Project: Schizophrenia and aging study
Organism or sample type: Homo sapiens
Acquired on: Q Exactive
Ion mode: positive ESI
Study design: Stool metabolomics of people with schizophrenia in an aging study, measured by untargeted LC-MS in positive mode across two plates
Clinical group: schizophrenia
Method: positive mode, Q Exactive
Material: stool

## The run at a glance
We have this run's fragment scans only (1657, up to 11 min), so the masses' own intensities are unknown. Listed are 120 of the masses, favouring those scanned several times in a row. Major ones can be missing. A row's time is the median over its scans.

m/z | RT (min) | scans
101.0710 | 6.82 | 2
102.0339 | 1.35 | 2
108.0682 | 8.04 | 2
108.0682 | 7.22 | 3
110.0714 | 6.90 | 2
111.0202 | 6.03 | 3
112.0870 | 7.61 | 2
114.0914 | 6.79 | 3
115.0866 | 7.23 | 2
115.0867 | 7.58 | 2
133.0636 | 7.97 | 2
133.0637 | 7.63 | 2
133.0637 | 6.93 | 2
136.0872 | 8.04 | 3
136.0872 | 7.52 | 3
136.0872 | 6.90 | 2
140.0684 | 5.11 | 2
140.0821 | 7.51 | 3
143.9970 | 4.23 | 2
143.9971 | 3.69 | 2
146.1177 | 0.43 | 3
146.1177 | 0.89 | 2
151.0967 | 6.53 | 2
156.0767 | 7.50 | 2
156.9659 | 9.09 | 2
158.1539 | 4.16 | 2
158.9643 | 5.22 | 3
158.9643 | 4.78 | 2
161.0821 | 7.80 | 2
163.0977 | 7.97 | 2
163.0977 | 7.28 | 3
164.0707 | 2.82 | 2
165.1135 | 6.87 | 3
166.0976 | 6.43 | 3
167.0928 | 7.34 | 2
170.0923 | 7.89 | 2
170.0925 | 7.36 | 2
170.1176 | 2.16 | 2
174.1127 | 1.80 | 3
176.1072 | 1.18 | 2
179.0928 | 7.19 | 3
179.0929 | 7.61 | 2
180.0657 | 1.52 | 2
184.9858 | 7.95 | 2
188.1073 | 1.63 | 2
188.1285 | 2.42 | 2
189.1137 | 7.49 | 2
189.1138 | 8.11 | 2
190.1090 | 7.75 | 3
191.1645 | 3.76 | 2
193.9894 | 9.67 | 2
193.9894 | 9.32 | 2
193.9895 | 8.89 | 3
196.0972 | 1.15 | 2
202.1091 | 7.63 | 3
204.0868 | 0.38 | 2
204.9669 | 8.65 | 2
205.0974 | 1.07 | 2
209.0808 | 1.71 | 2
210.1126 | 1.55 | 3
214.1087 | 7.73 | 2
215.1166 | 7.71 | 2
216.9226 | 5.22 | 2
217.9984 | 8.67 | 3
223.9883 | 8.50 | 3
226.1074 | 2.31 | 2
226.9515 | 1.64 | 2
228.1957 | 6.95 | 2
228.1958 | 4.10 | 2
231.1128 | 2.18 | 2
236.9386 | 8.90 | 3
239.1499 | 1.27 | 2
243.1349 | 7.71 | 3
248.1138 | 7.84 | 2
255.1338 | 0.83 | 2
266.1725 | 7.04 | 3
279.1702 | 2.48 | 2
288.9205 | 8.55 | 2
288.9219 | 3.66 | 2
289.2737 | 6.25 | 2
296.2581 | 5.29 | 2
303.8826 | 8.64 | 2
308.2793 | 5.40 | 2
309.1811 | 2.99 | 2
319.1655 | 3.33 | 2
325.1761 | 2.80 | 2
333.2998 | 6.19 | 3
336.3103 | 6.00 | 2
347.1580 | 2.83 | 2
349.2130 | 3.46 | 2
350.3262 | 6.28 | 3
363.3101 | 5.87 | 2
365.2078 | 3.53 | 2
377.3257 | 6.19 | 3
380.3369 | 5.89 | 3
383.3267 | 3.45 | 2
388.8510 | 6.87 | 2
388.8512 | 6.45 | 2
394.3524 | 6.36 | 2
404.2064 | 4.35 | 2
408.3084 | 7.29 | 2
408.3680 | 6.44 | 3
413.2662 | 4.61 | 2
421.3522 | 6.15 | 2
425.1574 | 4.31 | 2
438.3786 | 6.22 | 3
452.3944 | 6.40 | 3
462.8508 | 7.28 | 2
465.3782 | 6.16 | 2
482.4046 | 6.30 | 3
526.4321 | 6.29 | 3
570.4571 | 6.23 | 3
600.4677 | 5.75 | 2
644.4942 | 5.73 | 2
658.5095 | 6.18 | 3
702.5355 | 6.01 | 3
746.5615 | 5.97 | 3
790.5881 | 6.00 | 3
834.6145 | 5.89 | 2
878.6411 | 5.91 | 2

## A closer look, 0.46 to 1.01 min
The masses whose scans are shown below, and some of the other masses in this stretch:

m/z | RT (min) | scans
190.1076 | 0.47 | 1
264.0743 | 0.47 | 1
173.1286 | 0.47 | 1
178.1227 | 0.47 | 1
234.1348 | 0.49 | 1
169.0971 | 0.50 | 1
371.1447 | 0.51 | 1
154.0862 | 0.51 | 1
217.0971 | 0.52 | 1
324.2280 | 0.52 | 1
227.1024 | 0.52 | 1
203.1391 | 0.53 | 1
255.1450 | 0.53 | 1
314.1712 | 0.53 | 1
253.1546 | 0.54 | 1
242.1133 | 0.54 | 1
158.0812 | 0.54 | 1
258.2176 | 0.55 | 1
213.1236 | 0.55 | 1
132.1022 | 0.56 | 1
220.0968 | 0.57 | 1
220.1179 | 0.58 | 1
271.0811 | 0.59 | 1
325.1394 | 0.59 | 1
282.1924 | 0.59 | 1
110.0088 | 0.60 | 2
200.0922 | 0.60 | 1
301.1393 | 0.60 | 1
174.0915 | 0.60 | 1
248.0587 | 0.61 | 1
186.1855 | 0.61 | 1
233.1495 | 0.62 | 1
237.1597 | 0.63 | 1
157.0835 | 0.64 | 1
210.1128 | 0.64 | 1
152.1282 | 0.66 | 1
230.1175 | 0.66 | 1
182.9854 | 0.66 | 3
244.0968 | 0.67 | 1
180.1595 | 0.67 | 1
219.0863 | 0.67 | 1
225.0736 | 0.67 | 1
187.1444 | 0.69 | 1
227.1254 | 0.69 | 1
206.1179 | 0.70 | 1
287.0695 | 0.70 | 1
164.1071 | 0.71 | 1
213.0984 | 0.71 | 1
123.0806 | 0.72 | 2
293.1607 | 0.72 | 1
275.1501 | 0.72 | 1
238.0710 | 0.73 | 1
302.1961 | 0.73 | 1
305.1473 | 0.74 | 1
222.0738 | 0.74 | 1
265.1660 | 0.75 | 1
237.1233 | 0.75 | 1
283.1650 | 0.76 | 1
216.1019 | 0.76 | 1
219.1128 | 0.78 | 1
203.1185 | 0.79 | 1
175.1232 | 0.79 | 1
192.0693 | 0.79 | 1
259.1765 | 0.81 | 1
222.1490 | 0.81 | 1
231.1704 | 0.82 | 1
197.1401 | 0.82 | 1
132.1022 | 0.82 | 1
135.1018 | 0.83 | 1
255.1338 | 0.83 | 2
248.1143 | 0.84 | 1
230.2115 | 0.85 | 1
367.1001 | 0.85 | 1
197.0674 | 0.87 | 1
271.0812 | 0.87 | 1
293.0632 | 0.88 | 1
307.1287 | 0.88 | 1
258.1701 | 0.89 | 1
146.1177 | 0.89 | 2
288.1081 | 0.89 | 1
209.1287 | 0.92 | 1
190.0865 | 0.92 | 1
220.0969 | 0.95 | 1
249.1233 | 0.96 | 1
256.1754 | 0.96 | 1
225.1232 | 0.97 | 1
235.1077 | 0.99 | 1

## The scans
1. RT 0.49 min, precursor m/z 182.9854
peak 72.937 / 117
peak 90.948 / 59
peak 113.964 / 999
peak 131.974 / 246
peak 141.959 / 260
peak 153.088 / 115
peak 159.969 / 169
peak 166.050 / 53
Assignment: Reads as inorganic or metal-containing ion.

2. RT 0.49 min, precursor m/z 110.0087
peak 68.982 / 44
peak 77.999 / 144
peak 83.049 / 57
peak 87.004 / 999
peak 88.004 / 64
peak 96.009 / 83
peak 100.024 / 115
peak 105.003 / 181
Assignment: Probably not a sample metabolite as such: magnesium adduct ion, MgC3H4NO2+.

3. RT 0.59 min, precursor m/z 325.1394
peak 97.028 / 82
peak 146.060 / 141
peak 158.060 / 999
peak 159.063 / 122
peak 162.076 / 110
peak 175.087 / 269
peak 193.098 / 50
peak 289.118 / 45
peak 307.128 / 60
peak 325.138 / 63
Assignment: Best ion formula, uncertain: C15H21N2O6+.
Annotated peaks: 97.028: C5H5O2+ | 146.060: C9H8NO+ | 158.060: C10H8NO+ | 162.076: C6H12NO4+ | 175.087: C10H11N2O+ | 193.098: C10H13N2O2+ | 289.118: C15H17N2O4+ (loss of 2 H2O) | 307.128: C15H19N2O5+ (loss of H2O) | 325.138: precursor

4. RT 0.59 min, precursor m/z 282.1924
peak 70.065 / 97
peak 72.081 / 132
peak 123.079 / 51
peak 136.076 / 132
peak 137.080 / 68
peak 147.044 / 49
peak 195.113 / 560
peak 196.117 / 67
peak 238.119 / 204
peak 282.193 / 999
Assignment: Low-mass fragments fit 72.081 C4H10N+, 70.065 C4H8N+. Commonly read as 70.065 (proline immonium), though other structures fit. Formula: undetermined. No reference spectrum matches.

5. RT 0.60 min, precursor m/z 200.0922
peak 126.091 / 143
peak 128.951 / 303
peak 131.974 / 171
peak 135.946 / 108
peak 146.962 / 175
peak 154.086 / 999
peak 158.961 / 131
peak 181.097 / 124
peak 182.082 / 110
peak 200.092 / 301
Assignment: Best ion formula, uncertain: C9H14NO4+. Likely class: Carboxylic acids and derivatives.
Annotated peaks: 126.091: C7H12NO+ (loss of C2H2O3) | 154.086: C8H12NO2+ (loss of CH2O2) | 182.082: C9H12NO3+ (loss of H2O) | 200.092: precursor

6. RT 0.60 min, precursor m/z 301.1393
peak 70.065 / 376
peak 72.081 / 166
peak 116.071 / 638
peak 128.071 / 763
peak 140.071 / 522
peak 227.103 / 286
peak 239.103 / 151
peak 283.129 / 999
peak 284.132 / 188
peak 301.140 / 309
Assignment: Ion C13H21N2O6+, likely [M+H]+ of C13H20N2O6; structure open.
Annotated peaks: 70.065: C4H8N+ | 72.081: C4H10N+ | 116.071: C5H10NO2+ | 128.071: C6H10NO2+ | 140.071: C7H10NO2+ | 227.103: C10H15N2O4+ (loss of C3H6O2) | 239.103: C11H15N2O4+ (loss of C2H6O2) | 283.129: C13H19N2O5+ (loss of H2O) | 301.140: precursor

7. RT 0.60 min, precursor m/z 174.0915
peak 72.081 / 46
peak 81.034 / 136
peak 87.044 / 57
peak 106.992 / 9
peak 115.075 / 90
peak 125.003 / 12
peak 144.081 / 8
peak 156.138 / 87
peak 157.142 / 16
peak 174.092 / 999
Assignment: Composition C11H12NO+; not identified further. This scan alone may not settle the call.

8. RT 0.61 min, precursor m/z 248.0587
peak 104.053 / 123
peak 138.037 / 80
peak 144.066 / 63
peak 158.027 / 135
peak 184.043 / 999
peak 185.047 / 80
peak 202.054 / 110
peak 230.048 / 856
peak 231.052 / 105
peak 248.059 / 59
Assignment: Ion C9H14NO5S+, likely [M+H]+ of C9H13NO5S; structure open.
Annotated peaks: 104.053: C4H10NS+ | 138.037: C7H8NS+ | 144.066: C6H10NO3+ | 158.027: C6H8NO2S+ (loss of C3H6O3) | 184.043: C8H10NO2S+ (loss of CH2O2 + H2O) | 202.054: C8H12NO3S+ (loss of CH2O2) | 230.048: C9H12NO4S+ (loss of H2O) | 248.059: precursor
Candidates for C9H13NO5S [M+H]+, with the chance of each: CSCCC(NC(=O)C=CC(=O)O)C(=O)O: 33% | C=C(C(=O)O)C(=O)NC(CCSC)C(=O)O (in silico): 4% | something else: 63%

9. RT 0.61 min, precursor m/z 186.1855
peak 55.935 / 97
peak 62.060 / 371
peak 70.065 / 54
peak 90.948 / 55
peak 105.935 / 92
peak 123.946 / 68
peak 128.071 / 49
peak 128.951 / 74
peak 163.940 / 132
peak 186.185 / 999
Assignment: Low-mass fragments fit 70.065 C4H8N+, 62.060 C2H8NO+. Formula: undetermined. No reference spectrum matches.

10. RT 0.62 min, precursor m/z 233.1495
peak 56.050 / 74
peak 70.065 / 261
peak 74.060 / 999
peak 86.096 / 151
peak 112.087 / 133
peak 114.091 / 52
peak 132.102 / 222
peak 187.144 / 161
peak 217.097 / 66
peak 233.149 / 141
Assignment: Ion C10H21N2O4+, likely [M+H]+ of C10H20N2O4; structure open. Likely class: Carboxylic acids and derivatives.
Annotated peaks: 56.050: C3H6N+ | 70.065: C4H8N+ | 74.060: C3H8NO+ | 86.096: C5H12N+ | 114.091: C6H12NO+ | 132.102: C6H14NO2+ | 187.144: C9H19N2O2+ (loss of CH2O2) | 233.149: precursor

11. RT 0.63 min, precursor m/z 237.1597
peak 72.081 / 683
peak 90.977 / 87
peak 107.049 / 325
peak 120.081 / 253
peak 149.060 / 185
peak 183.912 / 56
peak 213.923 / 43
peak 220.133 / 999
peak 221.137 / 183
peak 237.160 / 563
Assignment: Tentatively N-(4-aminobutyl)-3-(4-hydroxyphenyl)propanimidic acid, NCCCCNC(=O)CCc1ccc(O)cc1 (C13H20N2O2, [M+H]+).
Annotated peaks: 72.081: C4H10N+ | 107.049: C7H7O+ | 120.081: C8H10N+ | 149.060: C9H9O2+ (loss of C4H12N2) | 220.133: C13H18NO2+ (loss of NH3) | 237.160: precursor
Candidates for C13H20N2O2 [M+H]+, with the chance of each: N-(4-aminobutyl)-3-(4-hydroxyphenyl)propanimidic acid, NCCCCNC(=O)CCc1ccc(O)cc1: 52% | N-(4-aminobutyl)-3-(2-hydroxyphenyl)propanamide, NCCCCNC(=O)CCc1ccccc1O: 9% | something else: 39%

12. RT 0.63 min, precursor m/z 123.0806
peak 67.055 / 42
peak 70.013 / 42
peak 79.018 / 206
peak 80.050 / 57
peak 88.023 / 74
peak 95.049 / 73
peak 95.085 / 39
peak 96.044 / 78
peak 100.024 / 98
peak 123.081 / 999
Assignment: Ion C8H11O+, likely [M+H]+ of C8H10O; structure open.

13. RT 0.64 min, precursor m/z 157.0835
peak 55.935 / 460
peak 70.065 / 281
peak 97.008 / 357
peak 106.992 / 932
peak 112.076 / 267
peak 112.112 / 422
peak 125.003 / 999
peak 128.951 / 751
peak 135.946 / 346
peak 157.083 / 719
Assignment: Low-mass fragments fit 112.076 C6H10NO+. Formula: undetermined. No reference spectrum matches.

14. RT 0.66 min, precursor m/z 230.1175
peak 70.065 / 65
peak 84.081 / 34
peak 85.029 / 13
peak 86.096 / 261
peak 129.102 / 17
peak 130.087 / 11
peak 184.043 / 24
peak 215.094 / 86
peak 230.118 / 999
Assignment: Ion C14H16NO2+, likely [M+H]+ of C14H15NO2; structure open.

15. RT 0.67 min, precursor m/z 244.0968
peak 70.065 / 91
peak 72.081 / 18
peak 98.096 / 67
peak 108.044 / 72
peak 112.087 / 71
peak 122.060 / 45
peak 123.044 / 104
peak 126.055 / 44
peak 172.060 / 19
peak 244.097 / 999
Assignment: Best ion formula, uncertain: C14H14NO3+.
Annotated peaks: 70.065: C4H8N+ | 108.044: C6H6NO+ | 122.060: C7H8NO+ | 123.044: C7H7O2+ | 126.055: C6H8NO2+ | 244.097: precursor
Candidates for C14H13NO3 [M+H]+, with the chance of each: N-[(3,4-dihydroxyphenyl)methyl]benzamide, O=C(NCc1ccc(O)c(O)c1)c1ccccc1: 14% | 4-{(E)-[(2-methoxyphenyl)imino]methyl}benzene-1,3-diol, COc1ccccc1N=Cc1ccc(O)cc1O: 3% | something else: 83%

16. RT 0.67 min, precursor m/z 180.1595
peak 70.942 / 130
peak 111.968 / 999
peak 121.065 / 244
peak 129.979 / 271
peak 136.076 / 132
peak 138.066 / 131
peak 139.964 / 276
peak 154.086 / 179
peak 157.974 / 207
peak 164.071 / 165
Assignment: Reads as inorganic or metal-containing ion. This scan alone may not settle the call.

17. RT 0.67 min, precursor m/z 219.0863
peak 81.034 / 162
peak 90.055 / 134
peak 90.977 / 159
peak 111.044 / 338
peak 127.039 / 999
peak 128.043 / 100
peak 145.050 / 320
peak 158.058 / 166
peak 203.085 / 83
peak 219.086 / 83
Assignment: Ion C9H15O6+, likely [M+H]+ of C9H14O6; structure open.
Annotated peaks: 81.034: C5H5O+ | 111.044: C6H7O2+ | 127.039: C6H7O3+ (loss of C3H8O3) | 145.050: C6H9O4+ (loss of C3H6O2) | 219.086: precursor

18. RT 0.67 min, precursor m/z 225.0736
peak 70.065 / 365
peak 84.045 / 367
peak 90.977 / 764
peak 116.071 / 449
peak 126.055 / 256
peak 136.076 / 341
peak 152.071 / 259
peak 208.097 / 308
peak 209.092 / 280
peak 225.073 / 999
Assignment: Low-mass fragments fit 152.071 C8H10NO2+, 116.071 C5H10NO2+, 84.045 C4H6NO+, 70.065 C4H8N+. Commonly read as 84.045 (glutamate or glutamine fragment), 70.065 (proline immonium), though other structures fit. Formula: undetermined. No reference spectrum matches.

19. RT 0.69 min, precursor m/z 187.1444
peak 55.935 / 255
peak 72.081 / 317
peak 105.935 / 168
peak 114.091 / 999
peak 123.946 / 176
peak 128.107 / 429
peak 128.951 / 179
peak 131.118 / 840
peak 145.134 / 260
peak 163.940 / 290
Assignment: Composition C9H19N2O2+; not identified further. Possibly formed in the source.
Annotated peaks: 72.081: C4H10N+ | 114.091: C6H12NO+ (loss of C3H7NO) | 128.107: C7H14NO+ (loss of C2H5NO) | 131.118: C6H15N2O+ (loss of C3H4O) | 145.134: C7H17N2O+ (loss of C2H2O)

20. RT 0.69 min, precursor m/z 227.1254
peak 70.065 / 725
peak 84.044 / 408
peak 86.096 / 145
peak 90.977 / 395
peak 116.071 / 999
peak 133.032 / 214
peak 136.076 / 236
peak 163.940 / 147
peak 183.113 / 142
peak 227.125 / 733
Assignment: Low-mass fragments fit 86.096 C5H12N+, 70.065 C4H8N+. Commonly read as 70.065 (proline immonium), though other structures fit. Formula: undetermined. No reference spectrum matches.

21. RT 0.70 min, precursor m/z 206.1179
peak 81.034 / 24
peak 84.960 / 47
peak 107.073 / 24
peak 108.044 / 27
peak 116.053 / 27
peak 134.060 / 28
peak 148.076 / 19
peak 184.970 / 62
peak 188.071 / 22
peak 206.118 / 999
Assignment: Best ion formula, uncertain: C12H16NO2+. This scan alone may not settle the call.

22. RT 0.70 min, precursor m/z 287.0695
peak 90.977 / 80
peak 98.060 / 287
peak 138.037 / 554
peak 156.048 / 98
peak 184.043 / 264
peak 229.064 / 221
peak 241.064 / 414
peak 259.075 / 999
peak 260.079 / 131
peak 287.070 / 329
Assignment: Ion C11H15N2O5S+, likely [M+H]+ of C11H14N2O5S; structure open.
Annotated peaks: 98.060: C5H8NO+ | 138.037: C7H8NS+ | 156.048: C7H10NOS+ | 184.043: C8H10NO2S+ | 229.064: C9H13N2O3S+ (loss of C2H2O2) | 241.064: C10H13N2O3S+ (loss of CH2O2) | 259.075: C10H15N2O4S+ (loss of CO) | 287.070: precursor

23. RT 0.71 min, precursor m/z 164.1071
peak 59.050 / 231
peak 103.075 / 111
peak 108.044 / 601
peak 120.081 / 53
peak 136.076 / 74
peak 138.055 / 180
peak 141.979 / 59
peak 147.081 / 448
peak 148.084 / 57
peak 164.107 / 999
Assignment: Composition C10H14NO+; not identified further.
Annotated peaks: 59.050: C3H7O+ | 108.044: C6H6NO+ (loss of C4H8) | 120.081: C8H10N+ (loss of C2H4O) | 136.076: C8H10NO+ (loss of C2H4) | 147.081: C10H11O+ (loss of NH3) | 164.107: precursor

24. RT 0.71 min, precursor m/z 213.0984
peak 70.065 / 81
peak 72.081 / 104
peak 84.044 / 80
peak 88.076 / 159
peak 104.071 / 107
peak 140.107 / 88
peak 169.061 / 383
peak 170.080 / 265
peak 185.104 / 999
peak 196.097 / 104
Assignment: Best ion formula, uncertain: C8H13N4O3+.
Annotated peaks: 70.065: C4H8N+ | 72.081: C4H10N+ | 84.044: C4H6NO+ | 88.076: C4H10NO+ | 104.071: C4H10NO2+ | 169.061: C7H9N2O3+ (loss of CH4N2) | 170.080: C6H10N4O2+• | 185.104: C7H13N4O2+ (loss of CO)

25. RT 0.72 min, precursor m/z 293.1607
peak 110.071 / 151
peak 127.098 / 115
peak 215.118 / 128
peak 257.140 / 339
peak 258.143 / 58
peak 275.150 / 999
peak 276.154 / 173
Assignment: Best ion formula, uncertain: C14H21N4O3+. Another ion of the same compound would help confirm this.
Annotated peaks: 110.071: C5H8N3+ | 127.098: C5H11N4+ | 215.118: C13H15N2O+ (loss of CH6N2O2) | 257.140: C14H17N4O+ (loss of 2 H2O) | 275.150: C14H19N4O2+ (loss of H2O)

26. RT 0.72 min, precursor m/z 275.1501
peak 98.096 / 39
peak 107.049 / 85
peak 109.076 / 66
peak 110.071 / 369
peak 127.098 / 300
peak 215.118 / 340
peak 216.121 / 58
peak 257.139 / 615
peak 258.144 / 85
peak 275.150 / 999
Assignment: Composition C14H19N4O2+; not identified further.
Annotated peaks: 98.096: C6H12N+ | 107.049: C7H7O+ | 109.076: C6H9N2+ | 110.071: C5H8N3+ | 127.098: C5H11N4+ | 215.118: C13H15N2O+ (loss of CH4N2O) | 257.139: C14H17N4O+ (loss of H2O) | 275.150: precursor

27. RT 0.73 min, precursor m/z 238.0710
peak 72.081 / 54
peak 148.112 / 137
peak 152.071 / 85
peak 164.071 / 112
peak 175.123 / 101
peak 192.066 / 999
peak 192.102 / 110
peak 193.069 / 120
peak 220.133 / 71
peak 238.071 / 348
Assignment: Ion C11H12NO5+, likely [M+H]+ of C11H11NO5; structure open.
Annotated peaks: 152.071: C8H10NO2+ (loss of C3H2O3) | 164.071: C9H10NO2+ (loss of C2H2O3) | 192.066: C10H10NO3+ (loss of CH2O2) | 238.071: precursor

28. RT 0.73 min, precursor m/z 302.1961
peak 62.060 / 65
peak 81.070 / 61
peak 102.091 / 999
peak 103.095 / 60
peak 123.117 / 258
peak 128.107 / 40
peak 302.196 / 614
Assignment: Tentatively CC1(C)CC(OC(=O)CCC(=O)O)CC(C)(C)N1CCO (C15H27NO5, [M+H]+).
Annotated peaks: 62.060: C2H8NO+ | 81.070: C6H9+ | 102.091: C5H12NO+ | 123.117: C9H15+ | 128.107: C7H14NO+ | 302.196: precursor
Candidates for C15H27NO5 [M+H]+, with the chance of each: CC1(C)CC(OC(=O)CCC(=O)O)CC(C)(C)N1CCO: 66% | CC1(C)CC(O)CC(C)(C)N1CCOC(=O)CCC(=O)O: 5% | CCON1C(C)(C)CC(OC(=O)CCC(=O)O)CC1(C)C: 4% | CC(O)N1C(C)(C)CC(OC(=O)CCC(=O)O)CC1(C)C: 3% | something else: 22%

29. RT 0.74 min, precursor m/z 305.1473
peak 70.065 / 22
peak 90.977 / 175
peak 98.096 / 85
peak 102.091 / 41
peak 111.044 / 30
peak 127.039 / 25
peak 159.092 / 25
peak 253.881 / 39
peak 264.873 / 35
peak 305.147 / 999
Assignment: Composition C14H22N2NaO4+; not identified further. Another ion of the same compound would help confirm this.

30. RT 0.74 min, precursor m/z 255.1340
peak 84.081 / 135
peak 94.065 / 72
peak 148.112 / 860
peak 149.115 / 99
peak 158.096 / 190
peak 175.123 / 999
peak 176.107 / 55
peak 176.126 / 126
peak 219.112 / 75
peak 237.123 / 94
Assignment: Tentatively pyrraline, NC(CCCCn1c(C=O)ccc1CO)C(=O)O (C12H18N2O4, [M+H]+). Likely class: Carboxylic acids and derivatives.
Annotated peaks: 84.081: C5H10N+ | 94.065: C6H8N+ | 148.112: C10H14N+ | 158.096: C11H12N+ | 175.123: C11H15N2+ (loss of CH4O4) | 176.107: C11H14NO+ (loss of CH5NO3) | 219.112: C12H15N2O2+ (loss of 2 H2O) | 237.123: C12H17N2O3+ (loss of H2O)
Candidates for C12H18N2O4 [M+H]+, with the chance of each: pyrraline, NC(CCCCn1c(C=O)ccc1CO)C(=O)O: 69% | NC(CCCCc1cc(CO)[nH]c1C=O)C(=O)O: 4% | something else: 27%

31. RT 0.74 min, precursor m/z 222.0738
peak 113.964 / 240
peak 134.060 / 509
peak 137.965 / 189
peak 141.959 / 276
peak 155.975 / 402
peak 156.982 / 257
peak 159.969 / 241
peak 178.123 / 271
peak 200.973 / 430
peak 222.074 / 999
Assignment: Best ion formula, uncertain: C9H13NNaO4+. Another ion of the same compound would help confirm this.

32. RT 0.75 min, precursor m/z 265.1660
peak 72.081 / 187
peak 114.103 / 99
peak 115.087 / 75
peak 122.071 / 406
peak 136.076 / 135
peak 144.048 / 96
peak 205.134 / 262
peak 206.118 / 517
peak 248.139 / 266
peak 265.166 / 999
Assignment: Ion C13H21N4O2+, likely [M+H]+ of C13H20N4O2; structure open.
Annotated peaks: 72.081: C4H10N+ | 114.103: C5H12N3+ | 115.087: C5H11N2O+ | 122.071: C6H8N3+ | 136.076: C8H10NO+ | 205.134: C12H17N2O+ (loss of CH4N2O) | 206.118: C12H16NO2+ (loss of CH5N3) | 248.139: C13H18N3O2+ (loss of NH3) | 265.166: precursor
Candidates for C13H20N4O2 [M+H]+, with the chance of each: NC(N)=NCCCCNC(=O)Cc1ccc(O)cc1: 14% | something else: 86%

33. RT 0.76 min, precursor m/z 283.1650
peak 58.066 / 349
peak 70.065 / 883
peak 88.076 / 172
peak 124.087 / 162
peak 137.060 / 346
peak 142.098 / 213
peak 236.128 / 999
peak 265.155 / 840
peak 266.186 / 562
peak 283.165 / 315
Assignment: Ion C14H23N2O4+, likely [M+H]+ of C14H22N2O4; structure open.
Annotated peaks: 58.066: C3H8N+ | 70.065: C4H8N+ | 88.076: C4H10NO+ | 137.060: C8H9O2+ | 236.128: C13H18NO3+ (loss of CH5NO) | 265.155: C14H21N2O3+ (loss of H2O) | 283.165: precursor
Candidates for C14H22N2O4 [M+H]+, with the chance of each: COc1cc(CCC(=O)NCC(O)CCN)ccc1O (in silico): 17% | something else: 83%

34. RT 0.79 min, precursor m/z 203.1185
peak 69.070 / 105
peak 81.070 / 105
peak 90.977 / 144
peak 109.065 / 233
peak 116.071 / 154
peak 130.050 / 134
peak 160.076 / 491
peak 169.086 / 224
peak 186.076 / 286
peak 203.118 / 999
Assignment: Low-mass fragments fit 109.065 C7H9O+, 81.070 C6H9+, 69.070 C5H9+. Formula: undetermined. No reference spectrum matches.

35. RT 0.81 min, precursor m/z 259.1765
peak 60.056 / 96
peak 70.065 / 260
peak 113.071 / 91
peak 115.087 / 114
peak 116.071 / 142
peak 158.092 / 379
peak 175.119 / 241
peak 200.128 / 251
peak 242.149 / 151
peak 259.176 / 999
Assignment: Arg-C5:0, C11H22N4O3, [M+H]+, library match (level 2). SMILES CCCCC(=O)NC(CCCNC(=N)N)C(=O)O.
Annotated peaks: 70.065: C4H8N+ | 113.071: C5H9N2O+ | 115.087: C5H11N2O+ | 116.071: C5H10NO2+ | 158.092: C6H12N3O2+ | 175.119: C6H15N4O2+ (loss of C5H8O) | 200.128: C10H18NO3+ (loss of CH5N3) | 242.149: C11H20N3O3+ (loss of NH3) | 259.176: precursor

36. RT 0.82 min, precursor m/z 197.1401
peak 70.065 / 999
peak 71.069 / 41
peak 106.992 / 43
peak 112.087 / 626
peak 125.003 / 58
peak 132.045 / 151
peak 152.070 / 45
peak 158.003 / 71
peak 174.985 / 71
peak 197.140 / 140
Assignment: Low-mass fragments fit 112.087 C5H10N3+, 70.065 C4H8N+. Commonly read as 70.065 (proline immonium), though other structures fit. Formula: undetermined. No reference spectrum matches.

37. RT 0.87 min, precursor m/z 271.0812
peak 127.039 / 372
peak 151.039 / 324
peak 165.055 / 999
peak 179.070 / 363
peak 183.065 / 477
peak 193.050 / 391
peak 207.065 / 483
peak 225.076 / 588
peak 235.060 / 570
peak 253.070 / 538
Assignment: Composition C12H15O7+; not identified further.
Annotated peaks: 127.039: C6H7O3+ | 151.039: C8H7O3+ | 165.055: C9H9O3+ | 179.070: C10H11O3+ (loss of C2H4O4) | 183.065: C9H11O4+ (loss of C3H4O3) | 193.050: C10H9O4+ (loss of C2H6O3) | 207.065: C11H11O4+ (loss of CH2O2 + H2O) | 225.076: C11H13O5+ (loss of CH2O2) | 235.060: C12H11O5+ (loss of 2 H2O) | 253.070: C12H13O6+ (loss of H2O)

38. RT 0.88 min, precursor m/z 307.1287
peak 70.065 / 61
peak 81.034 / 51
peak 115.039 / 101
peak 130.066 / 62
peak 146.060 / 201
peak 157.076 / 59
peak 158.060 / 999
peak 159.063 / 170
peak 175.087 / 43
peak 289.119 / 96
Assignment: Best ion formula, uncertain: C15H19N2O5+.
Annotated peaks: 70.065: C4H8N+ | 81.034: C5H5O+ | 115.039: C5H7O3+ | 130.066: C9H8N+ | 146.060: C9H8NO+ | 157.076: C10H9N2+ | 158.060: C10H8NO+ | 175.087: C10H11N2O+ | 289.119: C15H17N2O4+ (loss of H2O)

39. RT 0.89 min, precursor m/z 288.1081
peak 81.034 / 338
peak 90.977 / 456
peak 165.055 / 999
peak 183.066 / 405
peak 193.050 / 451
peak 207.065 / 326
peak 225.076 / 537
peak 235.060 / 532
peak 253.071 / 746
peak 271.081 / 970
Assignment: Composition C12H18NO7+; not identified further.
Annotated peaks: 81.034: C5H5O+ | 165.055: C9H9O3+ | 183.066: C9H11O4+ | 193.050: C10H9O4+ | 207.065: C11H11O4+ | 225.076: C11H13O5+ (loss of CH5NO2) | 235.060: C12H11O5+ (loss of 2 H2O + NH3) | 253.071: C12H13O6+ (loss of H2O + NH3) | 271.081: C12H15O7+ (loss of NH3)

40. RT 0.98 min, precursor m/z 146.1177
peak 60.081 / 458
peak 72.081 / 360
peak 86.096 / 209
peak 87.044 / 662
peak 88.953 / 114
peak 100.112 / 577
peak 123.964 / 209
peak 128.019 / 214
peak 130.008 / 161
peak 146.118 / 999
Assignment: Composition C7H16NO2+; not identified further.
Annotated peaks: 60.081: C3H10N+ (loss of C4H6O2) | 72.081: C4H10N+ (loss of C3H6O2) | 86.096: C5H12N+ (loss of C2H4O2) | 87.044: C4H7O2+ (loss of C3H9N) | 100.112: C6H14N+ (loss of CH2O2) | 146.118: precursor

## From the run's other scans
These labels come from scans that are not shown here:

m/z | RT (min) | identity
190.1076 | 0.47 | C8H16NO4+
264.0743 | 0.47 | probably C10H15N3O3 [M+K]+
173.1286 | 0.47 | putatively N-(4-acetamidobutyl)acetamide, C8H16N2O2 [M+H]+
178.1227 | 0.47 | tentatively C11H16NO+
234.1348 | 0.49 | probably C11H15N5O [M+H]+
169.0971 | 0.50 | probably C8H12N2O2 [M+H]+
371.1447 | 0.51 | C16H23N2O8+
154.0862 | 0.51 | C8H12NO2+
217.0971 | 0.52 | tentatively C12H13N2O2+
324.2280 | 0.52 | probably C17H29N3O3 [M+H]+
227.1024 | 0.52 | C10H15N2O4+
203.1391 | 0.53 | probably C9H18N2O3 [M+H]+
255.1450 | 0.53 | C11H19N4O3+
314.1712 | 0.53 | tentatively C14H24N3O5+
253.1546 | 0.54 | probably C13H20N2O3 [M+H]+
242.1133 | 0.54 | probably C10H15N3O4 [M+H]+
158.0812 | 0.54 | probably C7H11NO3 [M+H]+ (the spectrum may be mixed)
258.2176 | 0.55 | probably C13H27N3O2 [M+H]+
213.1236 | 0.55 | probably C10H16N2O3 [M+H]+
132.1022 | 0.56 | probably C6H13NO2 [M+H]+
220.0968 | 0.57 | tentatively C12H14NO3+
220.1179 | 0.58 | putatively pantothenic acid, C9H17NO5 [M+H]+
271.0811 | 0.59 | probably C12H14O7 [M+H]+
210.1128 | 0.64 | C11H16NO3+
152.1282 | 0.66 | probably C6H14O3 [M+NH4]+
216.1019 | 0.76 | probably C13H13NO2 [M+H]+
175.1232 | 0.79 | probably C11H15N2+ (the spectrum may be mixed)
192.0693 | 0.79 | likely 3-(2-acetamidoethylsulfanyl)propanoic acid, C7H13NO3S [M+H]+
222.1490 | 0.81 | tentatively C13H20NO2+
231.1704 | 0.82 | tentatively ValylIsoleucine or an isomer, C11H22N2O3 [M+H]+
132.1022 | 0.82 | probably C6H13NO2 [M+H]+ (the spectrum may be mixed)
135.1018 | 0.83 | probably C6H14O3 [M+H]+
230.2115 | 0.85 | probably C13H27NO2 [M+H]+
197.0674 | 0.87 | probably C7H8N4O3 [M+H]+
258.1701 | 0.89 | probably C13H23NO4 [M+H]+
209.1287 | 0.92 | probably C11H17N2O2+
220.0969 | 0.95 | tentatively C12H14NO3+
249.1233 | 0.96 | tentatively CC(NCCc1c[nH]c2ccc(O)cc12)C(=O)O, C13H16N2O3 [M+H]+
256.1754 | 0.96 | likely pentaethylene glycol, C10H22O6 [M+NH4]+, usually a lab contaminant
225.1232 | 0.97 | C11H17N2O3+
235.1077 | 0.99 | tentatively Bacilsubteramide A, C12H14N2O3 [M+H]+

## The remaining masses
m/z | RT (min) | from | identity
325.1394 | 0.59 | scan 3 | tentatively C15H21N2O6+
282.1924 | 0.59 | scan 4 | unassigned
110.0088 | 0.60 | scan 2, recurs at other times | probably a magnesium adduct ion (perhaps background, or a peak's tail)
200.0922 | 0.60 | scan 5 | tentatively C9H14NO4+
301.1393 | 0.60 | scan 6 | probably C13H20N2O6 [M+H]+
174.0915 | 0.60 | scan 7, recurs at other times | probably C11H12NO+ (perhaps background, or a peak's tail)
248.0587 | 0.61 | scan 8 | probably C9H13NO5S [M+H]+
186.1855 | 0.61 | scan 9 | unassigned
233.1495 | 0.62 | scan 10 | probably C10H20N2O4 [M+H]+
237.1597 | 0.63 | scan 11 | tentatively N-(4-aminobutyl)-3-(4-hydroxyphenyl)propanimidic acid, C13H20N2O2 [M+H]+
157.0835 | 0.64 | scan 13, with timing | probably [M+Na]+ of the molecule that gives 152.1282 (C6H14O3)
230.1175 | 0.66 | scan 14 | probably C14H15NO2 [M+H]+
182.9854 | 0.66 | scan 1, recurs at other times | probably an inorganic or metal-containing ion (perhaps background, or a peak's tail)
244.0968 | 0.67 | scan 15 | tentatively C14H14NO3+
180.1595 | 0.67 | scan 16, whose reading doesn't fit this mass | unassigned
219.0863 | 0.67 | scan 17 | probably C9H14O6 [M+H]+
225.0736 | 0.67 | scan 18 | unassigned
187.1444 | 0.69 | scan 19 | C9H19N2O2+
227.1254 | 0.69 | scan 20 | unassigned
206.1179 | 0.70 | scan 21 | tentatively C12H16NO2+
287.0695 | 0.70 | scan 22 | probably C11H14N2O5S [M+H]+
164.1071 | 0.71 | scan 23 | C10H14NO+
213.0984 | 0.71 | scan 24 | tentatively C8H13N4O3+
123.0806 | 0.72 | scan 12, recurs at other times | probably C8H10O [M+H]+ (perhaps background, or a peak's tail)
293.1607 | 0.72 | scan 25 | tentatively C14H21N4O3+
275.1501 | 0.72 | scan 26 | C14H19N4O2+
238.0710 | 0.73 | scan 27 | probably C11H11NO5 [M+H]+
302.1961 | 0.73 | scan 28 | tentatively CC1(C)CC(OC(=O)CCC(=O)O)CC(C)(C)N1CCO, C15H27NO5 [M+H]+, usually a lab contaminant
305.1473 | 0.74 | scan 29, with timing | probably [M+Na]+ of the molecule that gives 283.1650 (C14H22N2O4)
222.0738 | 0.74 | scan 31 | tentatively C9H13NNaO4+
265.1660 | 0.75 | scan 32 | probably C13H20N4O2 [M+H]+
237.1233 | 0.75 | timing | probably [M+H-H2O]+ of the molecule that gives 255.1338 (tentatively pyrraline)
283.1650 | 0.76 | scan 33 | probably C14H22N2O4 [M+H]+
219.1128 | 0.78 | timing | probably [M+H-2H2O]+ of the molecule that gives 255.1338 (tentatively pyrraline)
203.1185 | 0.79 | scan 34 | unassigned
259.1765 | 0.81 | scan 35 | putatively Arg-C5:0, C11H22N4O3 [M+H]+
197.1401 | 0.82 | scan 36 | unassigned
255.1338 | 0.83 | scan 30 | tentatively pyrraline, C12H18N2O4 [M+H]+
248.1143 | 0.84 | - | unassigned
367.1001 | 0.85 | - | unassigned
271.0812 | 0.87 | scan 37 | C12H15O7+
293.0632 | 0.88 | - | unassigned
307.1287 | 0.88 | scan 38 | tentatively C15H19N2O5+
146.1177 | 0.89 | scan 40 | C7H16NO2+
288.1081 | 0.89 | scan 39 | C12H18NO7+
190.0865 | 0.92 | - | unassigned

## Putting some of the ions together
- At 0.66 min, 2 masses probably come from one molecule, C6H14O3: 152.1282 [M+NH4]+ and 157.0835 [M+Na]+.
- At 0.76 min, 2 masses probably come from one molecule, C14H22N2O4: 283.1650 [M+H]+ and 305.1473 [M+Na]+.
- At 0.83 min, 3 masses probably come from one molecule, tentatively pyrraline (C12H18N2O4): 255.1338 [M+H]+, 237.1233 [M+H-H2O]+ and 219.1128 [M+H-2H2O]+.